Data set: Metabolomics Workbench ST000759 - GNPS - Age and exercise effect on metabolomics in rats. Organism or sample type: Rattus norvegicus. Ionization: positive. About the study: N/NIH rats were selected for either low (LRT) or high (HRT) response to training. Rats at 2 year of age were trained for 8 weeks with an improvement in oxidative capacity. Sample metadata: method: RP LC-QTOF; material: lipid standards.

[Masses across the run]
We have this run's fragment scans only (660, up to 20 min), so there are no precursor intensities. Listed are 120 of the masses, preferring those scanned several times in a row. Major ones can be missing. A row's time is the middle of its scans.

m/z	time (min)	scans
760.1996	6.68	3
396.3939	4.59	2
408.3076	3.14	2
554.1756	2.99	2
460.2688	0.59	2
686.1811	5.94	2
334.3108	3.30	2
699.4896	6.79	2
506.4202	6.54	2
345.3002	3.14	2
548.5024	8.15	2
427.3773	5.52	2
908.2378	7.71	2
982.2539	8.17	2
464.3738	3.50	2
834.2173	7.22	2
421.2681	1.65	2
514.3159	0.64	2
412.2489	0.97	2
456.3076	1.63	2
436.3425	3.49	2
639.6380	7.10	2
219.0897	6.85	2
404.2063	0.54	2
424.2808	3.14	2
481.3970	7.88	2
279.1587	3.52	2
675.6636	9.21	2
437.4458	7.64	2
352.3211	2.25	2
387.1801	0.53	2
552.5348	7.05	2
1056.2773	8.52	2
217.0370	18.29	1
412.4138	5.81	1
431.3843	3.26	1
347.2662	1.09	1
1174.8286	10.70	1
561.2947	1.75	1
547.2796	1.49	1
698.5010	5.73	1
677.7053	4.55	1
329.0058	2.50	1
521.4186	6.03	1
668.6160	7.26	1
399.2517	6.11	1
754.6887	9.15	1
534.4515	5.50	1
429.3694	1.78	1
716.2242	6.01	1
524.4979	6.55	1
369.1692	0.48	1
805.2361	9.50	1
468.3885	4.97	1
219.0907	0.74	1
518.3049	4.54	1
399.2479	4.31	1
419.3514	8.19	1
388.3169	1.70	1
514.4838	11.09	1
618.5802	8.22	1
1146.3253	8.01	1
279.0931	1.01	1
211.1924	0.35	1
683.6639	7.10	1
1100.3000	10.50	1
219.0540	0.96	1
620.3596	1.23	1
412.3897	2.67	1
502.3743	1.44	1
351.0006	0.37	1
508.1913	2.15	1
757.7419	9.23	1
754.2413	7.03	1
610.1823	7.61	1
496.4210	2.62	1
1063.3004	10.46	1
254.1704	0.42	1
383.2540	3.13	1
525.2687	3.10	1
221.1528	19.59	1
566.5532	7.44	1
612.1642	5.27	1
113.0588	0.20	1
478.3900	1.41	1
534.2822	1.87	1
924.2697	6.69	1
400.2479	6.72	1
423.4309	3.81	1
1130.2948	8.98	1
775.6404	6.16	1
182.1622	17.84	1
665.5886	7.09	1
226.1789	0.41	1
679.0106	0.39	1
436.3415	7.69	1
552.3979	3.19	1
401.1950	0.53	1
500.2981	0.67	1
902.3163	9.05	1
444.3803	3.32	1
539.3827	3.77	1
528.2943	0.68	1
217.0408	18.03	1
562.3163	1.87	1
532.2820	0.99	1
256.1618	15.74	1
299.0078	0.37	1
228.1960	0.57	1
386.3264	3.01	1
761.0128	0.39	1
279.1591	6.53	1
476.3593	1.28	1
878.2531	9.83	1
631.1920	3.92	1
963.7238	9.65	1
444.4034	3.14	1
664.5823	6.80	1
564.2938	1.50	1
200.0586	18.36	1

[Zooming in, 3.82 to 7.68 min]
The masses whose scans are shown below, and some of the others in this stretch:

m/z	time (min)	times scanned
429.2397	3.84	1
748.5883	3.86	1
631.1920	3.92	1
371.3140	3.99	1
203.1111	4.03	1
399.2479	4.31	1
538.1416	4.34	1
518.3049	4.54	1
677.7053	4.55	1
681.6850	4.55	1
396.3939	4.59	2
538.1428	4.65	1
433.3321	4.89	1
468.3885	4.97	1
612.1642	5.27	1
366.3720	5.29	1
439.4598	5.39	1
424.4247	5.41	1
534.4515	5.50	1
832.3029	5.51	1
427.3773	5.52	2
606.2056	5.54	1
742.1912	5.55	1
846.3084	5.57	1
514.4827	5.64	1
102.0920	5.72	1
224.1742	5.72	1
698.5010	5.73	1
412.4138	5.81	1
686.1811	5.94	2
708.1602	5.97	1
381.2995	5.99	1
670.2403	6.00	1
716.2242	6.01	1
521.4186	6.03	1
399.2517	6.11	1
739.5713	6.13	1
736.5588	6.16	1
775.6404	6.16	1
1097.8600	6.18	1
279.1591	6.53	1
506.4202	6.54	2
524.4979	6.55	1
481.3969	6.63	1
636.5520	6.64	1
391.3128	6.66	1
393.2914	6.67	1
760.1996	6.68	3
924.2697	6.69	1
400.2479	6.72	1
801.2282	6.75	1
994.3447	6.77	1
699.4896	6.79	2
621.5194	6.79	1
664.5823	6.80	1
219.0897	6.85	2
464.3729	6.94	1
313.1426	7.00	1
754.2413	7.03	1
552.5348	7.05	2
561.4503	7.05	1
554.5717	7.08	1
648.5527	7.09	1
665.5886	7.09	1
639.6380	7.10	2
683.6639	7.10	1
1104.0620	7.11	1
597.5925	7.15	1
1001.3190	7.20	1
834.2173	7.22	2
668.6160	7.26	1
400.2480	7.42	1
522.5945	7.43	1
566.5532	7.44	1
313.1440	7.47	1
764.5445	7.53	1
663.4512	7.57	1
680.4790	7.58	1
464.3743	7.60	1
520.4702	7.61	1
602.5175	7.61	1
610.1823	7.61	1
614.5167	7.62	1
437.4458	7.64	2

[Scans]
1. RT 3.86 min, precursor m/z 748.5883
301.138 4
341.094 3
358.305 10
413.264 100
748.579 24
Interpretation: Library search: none. Ranked ion formulas (unconfirmed): C41H82NO10+ 0.14; C41H83NO8P+ 0.08.

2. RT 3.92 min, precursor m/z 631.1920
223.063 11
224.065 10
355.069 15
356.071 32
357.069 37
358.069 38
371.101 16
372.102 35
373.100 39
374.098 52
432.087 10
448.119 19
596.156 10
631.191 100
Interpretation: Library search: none. No formula scored well. Losses from the precursor: H2O + NH3 to 596.156.

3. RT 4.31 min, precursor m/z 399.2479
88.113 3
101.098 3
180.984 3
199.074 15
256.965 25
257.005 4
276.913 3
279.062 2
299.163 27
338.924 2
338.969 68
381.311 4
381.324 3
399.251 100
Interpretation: Ion formula probably C18H40O7P+.

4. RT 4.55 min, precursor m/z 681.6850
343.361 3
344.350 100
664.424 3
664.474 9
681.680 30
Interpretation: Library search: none. Ranked ion formulas (unconfirmed): C43H89N2O3+ 0.70. If right, neutral C43H88N2O3, [M+H]+.

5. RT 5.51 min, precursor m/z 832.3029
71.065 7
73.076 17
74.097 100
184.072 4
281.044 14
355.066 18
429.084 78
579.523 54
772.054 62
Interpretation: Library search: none. No formula scored well. By mass alone: 74.097 C4H12N+, 73.076 C3H9N2+.

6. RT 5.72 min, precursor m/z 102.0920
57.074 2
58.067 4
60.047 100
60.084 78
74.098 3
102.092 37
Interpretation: Ion formula probably C5H12NO+.

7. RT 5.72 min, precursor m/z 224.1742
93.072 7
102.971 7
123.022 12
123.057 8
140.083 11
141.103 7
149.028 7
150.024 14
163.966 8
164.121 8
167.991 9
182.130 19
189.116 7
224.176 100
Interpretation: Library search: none. No formula scored well.

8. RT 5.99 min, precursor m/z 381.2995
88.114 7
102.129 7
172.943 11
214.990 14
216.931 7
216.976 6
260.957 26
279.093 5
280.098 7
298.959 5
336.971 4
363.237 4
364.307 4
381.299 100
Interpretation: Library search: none. No formula scored well. By mass alone: 102.129 C6H16N+, 88.114 C5H14N+.

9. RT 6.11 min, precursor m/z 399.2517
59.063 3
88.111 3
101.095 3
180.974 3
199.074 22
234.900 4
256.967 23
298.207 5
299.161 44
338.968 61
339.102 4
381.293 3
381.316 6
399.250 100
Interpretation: Ion formula probably C18H40O7P+.

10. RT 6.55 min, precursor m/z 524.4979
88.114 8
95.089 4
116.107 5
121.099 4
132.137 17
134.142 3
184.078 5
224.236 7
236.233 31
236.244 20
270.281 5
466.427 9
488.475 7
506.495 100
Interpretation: A weak lead: Cer 33:1;O2, C33H65NO3, [M+H]+. This scan alone may not settle the call.
Assigned peaks: m/z 506.495 C33H64NO2+; m/z 466.427 C29H56NO3+; m/z 270.281 C17H36NO+; m/z 224.236 C15H30N+; m/z 132.137 C7H18NO+; m/z 116.107 C6H14NO+; m/z 88.114 C5H14N+

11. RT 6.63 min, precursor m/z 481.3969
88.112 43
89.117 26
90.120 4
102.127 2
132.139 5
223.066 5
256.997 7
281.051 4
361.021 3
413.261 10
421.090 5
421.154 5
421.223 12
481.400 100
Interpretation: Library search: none. No formula scored well. By mass alone: 132.139 C7H18NO+, 88.112 C5H14N+.

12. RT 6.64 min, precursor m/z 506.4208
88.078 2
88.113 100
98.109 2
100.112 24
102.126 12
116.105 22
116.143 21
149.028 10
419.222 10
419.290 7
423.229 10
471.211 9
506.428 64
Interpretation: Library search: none. Ranked ion formulas (unconfirmed): C31H56NO4+ 0.42. By mass alone: 116.143 C7H18N+, 100.112 C6H14N+, 88.113 C5H14N+.

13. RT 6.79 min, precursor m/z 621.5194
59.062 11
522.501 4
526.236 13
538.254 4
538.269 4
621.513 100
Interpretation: The ion is C37H69N2O5+. This ion alone may not settle the call.

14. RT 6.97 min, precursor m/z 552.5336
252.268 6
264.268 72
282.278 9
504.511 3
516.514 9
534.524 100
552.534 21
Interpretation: Lipid: Cer 18:1;O2/17:0 (C35H69NO3, [M+H]+). Double-bond positions are not determined.
Assigned peaks: m/z 552.534 precursor; m/z 534.524 C35H68NO2+; m/z 516.514 C35H66NO+; m/z 282.278 C18H36NO+; m/z 264.268 C18H34N+; m/z 252.268 C17H34N+

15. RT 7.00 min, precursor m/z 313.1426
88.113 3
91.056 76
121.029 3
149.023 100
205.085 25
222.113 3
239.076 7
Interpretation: [M+H]+ of C19H20O4; probably Benzyl butyl phthalate, CCCCOC(=O)c1ccccc1C(=O)OCc1ccccc1 or a near isomer. Class: Benzene and substituted derivatives.
Candidates for C19H20O4 [M+H]+, with the chance of each: Benzyl butyl phthalate, CCCCOC(=O)c1ccccc1C(=O)OCc1ccccc1 0.45; something else 0.55
Assigned peaks: m/z 205.085 C12H13O3+; m/z 149.023 C8H5O3+; m/z 91.056 C7H7+

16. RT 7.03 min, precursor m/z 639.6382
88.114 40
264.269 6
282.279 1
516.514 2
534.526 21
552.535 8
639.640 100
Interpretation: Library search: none. Ranked ion formulas (unconfirmed): C40H83N2O3+ 0.44. By mass alone: 88.114 C5H14N+.

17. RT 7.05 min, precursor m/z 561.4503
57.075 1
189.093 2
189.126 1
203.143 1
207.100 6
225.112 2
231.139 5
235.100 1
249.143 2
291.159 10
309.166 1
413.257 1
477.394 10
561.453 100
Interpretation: Ion C35H61O5+, likely [M+H]+ of C35H60O5; structure open.
Assigned peaks: m/z 561.453 precursor; m/z 477.394 C30H53O4+; m/z 291.159 C17H23O4+; m/z 231.139 C15H19O2+; m/z 225.112 C12H17O4+; m/z 207.100 C12H15O3+; m/z 203.143 C14H19O+; m/z 189.126 C13H17O+; m/z 189.093 C12H13O2+

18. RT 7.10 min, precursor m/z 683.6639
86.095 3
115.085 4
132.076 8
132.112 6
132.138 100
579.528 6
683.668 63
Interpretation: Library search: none. No formula scored well. By mass alone: 132.138 C7H18NO+, 132.112 C5H14N3O+.

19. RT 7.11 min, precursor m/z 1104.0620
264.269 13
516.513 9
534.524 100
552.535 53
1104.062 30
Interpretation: Comes out with scan 14, and together they fit one molecule, C35H69NO3, as [M+H]+ there and [2M+H]+ here. The ion is then C70H139N2O6+.

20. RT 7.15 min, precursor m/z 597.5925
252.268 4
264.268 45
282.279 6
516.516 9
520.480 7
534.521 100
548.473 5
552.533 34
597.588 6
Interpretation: Probably Cer 37:1;O2, C37H73NO3, as [M+NH4]+.
Assigned peaks: m/z 597.588 precursor; m/z 552.533 C35H70NO3+; m/z 534.521 C35H68NO2+; m/z 516.516 C35H66NO+; m/z 282.279 C18H36NO+; m/z 264.268 C18H34N+

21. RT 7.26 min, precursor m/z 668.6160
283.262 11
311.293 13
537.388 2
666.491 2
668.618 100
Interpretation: Ion formula probably C41H82NO5+.
Assigned peaks: m/z 668.618 precursor; m/z 311.293 C20H39O2+; m/z 283.262 C18H35O2+

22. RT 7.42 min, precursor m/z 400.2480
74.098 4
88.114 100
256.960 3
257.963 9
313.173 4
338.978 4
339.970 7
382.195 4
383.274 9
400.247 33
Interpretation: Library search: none. Ranked ion formulas (unconfirmed): C24H34NO4+ 0.26. By mass alone: 88.114 C5H14N+.

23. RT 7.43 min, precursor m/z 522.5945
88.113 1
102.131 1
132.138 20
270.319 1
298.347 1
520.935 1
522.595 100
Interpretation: Ion formula probably C36H76N+.

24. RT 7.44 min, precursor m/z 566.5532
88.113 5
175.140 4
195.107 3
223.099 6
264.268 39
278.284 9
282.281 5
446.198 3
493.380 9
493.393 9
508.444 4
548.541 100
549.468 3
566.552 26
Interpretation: Ion C36H72NO3+, likely [M+H]+ of C36H71NO3; structure open. Class: Sphingolipids.
Assigned peaks: m/z 566.552 precursor; m/z 548.541 C36H70NO2+; m/z 282.281 C18H36NO+; m/z 278.284 C19H36N+; m/z 264.268 C18H34N+; m/z 88.113 C5H14N+

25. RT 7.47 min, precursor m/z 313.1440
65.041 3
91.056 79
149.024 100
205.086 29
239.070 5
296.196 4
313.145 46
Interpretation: [M+H]+ of C19H20O4; probably Benzyl butyl phthalate, CCCCOC(=O)c1ccccc1C(=O)OCc1ccccc1 or a near isomer.
Candidates for C19H20O4 [M+H]+, with the chance of each: Benzyl butyl phthalate, CCCCOC(=O)c1ccccc1C(=O)OCc1ccccc1 0.45; something else 0.55
Assigned peaks: m/z 313.145 precursor; m/z 239.070 C15H11O3+; m/z 205.086 C12H13O3+; m/z 149.024 C8H5O3+; m/z 91.056 C7H7+

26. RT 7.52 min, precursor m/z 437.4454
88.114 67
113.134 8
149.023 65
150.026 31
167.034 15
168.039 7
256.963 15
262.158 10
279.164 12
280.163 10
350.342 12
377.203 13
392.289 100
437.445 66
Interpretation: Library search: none. No formula scored well. By mass alone: 113.134 C8H17+, 88.114 C5H14N+.

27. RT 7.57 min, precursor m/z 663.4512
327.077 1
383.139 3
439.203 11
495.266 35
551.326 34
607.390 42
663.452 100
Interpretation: Putatively Tris(2,4-di-tert-butylphenyl)phosphate (C42H63O4P, [M+H]+): CC(C)(C)c1ccc(OP(=O)(Oc2ccc(C(C)(C)C)cc2C(C)(C)C)Oc2ccc(C(C)(C)C)cc2C(C)(C)C)c(C(C)(C)C)c1.
Assigned peaks: m/z 663.452 precursor; m/z 607.390 C38H56O4P+; m/z 551.326 C34H48O4P+; m/z 495.266 C30H40O4P+; m/z 439.203 C26H32O4P+; m/z 383.139 C22H24O4P+

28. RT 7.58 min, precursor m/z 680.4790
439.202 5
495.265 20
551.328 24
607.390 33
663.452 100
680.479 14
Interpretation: Comes out with scan 27, and together they fit one molecule, C42H63O4P, as [M+H]+ there and [M+NH4]+ here. [M+NH4]+ of C42H63O4P, probably Tris(2,4-di-tert-butylphenyl)phosphate, CC(C)(C)c1ccc(OP(=O)(Oc2ccc(C(C)(C)C)cc2C(C)(C)C)Oc2ccc(C(C)(C)C)cc2C(C)(C)C)c(C(C)(C)C)c1. Class: Organic phosphoric acids and derivatives.
Candidates for C42H63O4P [M+NH4]+, with the chance of each: Tris(2,4-di-tert-butylphenyl)phosphate, CC(C)(C)c1ccc(OP(=O)(Oc2ccc(C(C)(C)C)cc2C(C)(C)C)Oc2ccc(C(C)(C)C)cc2C(C)(C)C)c(C(C)(C)C)c1 0.73; tris(3,5-ditert-butylphenyl) phosphate, CC(C)(C)c1cc(OP(=O)(Oc2cc(C(C)(C)C)cc(C(C)(C)C)c2)Oc2cc(C(C)(C)C)cc(C(C)(C)C)c2)cc(C(C)(C)C)c1 0.04; something else 0.23
Assigned peaks: m/z 680.479 precursor; m/z 663.452 C42H64O4P+; m/z 607.390 C38H56O4P+; m/z 551.328 C34H48O4P+; m/z 495.265 C30H40O4P+; m/z 439.202 C26H32O4P+

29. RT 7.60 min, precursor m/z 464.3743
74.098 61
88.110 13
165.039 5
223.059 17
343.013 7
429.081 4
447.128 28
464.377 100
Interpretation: Ion formula probably C28H50NO4+.
Assigned peaks: m/z 464.377 precursor; m/z 88.110 C5H14N+; m/z 74.098 C4H12N+

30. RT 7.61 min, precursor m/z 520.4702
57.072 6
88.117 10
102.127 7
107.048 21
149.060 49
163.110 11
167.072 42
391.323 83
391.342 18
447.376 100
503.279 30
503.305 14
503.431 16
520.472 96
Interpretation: The ion is C33H62NO3+. This scan alone may not settle the call.
Assigned peaks: m/z 520.472 precursor; m/z 391.323 C25H43O3+; m/z 167.072 C9H11O3+; m/z 149.060 C9H9O2+; m/z 107.048 C7H7O+

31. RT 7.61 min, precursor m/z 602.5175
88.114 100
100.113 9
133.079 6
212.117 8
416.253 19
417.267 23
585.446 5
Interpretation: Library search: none. No formula scored well. By mass alone: 100.113 C6H14N+, 88.114 C5H14N+.

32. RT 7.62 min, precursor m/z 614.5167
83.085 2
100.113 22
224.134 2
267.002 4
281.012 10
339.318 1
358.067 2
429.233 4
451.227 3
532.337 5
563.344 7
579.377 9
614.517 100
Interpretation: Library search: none. No formula scored well. By mass alone: 100.113 C6H14N+, 83.085 C6H11+.

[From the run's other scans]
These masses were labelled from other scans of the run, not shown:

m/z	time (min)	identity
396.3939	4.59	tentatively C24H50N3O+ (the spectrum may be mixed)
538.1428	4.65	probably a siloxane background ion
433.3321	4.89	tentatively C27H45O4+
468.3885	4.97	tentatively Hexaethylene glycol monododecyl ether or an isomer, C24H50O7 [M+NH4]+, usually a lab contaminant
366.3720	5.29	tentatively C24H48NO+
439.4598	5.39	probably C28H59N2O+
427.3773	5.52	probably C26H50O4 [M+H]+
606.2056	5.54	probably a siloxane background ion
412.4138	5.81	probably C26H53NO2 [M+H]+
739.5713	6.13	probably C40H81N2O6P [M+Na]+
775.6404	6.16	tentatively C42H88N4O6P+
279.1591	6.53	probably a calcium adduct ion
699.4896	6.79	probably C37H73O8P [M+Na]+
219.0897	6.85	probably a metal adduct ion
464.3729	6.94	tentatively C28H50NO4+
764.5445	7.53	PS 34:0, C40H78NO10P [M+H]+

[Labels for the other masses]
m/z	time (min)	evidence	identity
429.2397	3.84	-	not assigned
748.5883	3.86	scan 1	not assigned
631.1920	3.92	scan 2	not assigned
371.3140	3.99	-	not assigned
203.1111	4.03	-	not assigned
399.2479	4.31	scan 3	tentatively C18H40O7P+
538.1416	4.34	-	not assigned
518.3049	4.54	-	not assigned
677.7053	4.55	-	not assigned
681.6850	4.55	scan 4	not assigned
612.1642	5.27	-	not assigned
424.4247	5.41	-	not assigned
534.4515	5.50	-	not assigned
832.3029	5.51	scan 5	not assigned
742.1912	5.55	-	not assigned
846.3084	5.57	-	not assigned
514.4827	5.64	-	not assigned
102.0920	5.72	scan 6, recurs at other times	tentatively C5H12NO+ (perhaps background, or a peak's tail)
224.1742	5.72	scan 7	not assigned
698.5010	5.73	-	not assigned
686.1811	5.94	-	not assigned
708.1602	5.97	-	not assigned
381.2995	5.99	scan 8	not assigned
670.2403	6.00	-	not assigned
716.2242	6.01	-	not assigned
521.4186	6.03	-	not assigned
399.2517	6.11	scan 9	tentatively C18H40O7P+
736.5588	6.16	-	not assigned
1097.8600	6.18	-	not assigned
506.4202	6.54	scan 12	not assigned
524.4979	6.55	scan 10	tentatively Cer 33:1;O2, C33H65NO3 [M+H]+
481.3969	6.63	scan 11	not assigned
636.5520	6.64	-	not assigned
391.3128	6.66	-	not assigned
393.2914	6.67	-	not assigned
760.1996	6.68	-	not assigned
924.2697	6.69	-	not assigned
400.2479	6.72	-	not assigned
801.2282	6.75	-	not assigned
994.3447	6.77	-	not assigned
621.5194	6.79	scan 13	probably C37H69N2O5+
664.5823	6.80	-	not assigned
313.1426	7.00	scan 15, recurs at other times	likely Benzyl butyl phthalate or an isomer, C19H20O4 [M+H]+, usually a lab contaminant (perhaps background, or a peak's tail)
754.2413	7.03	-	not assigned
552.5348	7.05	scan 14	Cer 18:1;O2/17:0, C35H69NO3 [M+H]+
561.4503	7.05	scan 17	probably C35H60O5 [M+H]+
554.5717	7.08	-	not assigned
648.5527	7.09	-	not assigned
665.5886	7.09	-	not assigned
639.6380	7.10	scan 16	not assigned
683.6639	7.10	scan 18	not assigned
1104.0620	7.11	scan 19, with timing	probably [2M+H]+ of the molecule that gives 552.5348 (Cer 18:1;O2/17:0)
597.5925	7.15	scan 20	likely Cer 37:1;O2, C37H73NO3 [M+NH4]+
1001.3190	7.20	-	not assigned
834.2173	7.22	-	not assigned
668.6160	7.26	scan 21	tentatively C41H82NO5+
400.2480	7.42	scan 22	not assigned
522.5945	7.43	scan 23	tentatively C36H76N+
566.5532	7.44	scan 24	probably C36H71NO3 [M+H]+
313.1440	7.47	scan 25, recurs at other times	likely Benzyl butyl phthalate or an isomer, C19H20O4 [M+H]+, usually a lab contaminant (perhaps background, or a peak's tail)
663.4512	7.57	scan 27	putatively Tris(2,4-di-tert-butylphenyl)phosphate, C42H63O4P [M+H]+, usually a lab contaminant
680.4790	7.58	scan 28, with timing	probably [M+NH4]+ of the molecule that gives 663.4512 (putatively Tris(2,4-di-tert-butylphenyl)phosphate), usually a lab contaminant
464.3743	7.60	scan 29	tentatively C28H50NO4+
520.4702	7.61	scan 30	probably C33H62NO3+
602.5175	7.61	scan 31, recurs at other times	not assigned (perhaps background, or a peak's tail)
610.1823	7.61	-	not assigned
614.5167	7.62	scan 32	not assigned
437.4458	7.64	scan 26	not assigned

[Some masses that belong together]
- At 7.05 min, 2 masses probably come from one molecule, Cer 18:1;O2/17:0 (C35H69NO3): 552.5348 [M+H]+ and 1104.0620 [2M+H]+.
- At 7.57 min, 2 masses probably come from one molecule, putatively Tris(2,4-di-tert-butylphenyl)phosphate (C42H63O4P), usually a lab contaminant: 663.4512 [M+H]+ and 680.4790 [M+NH4]+.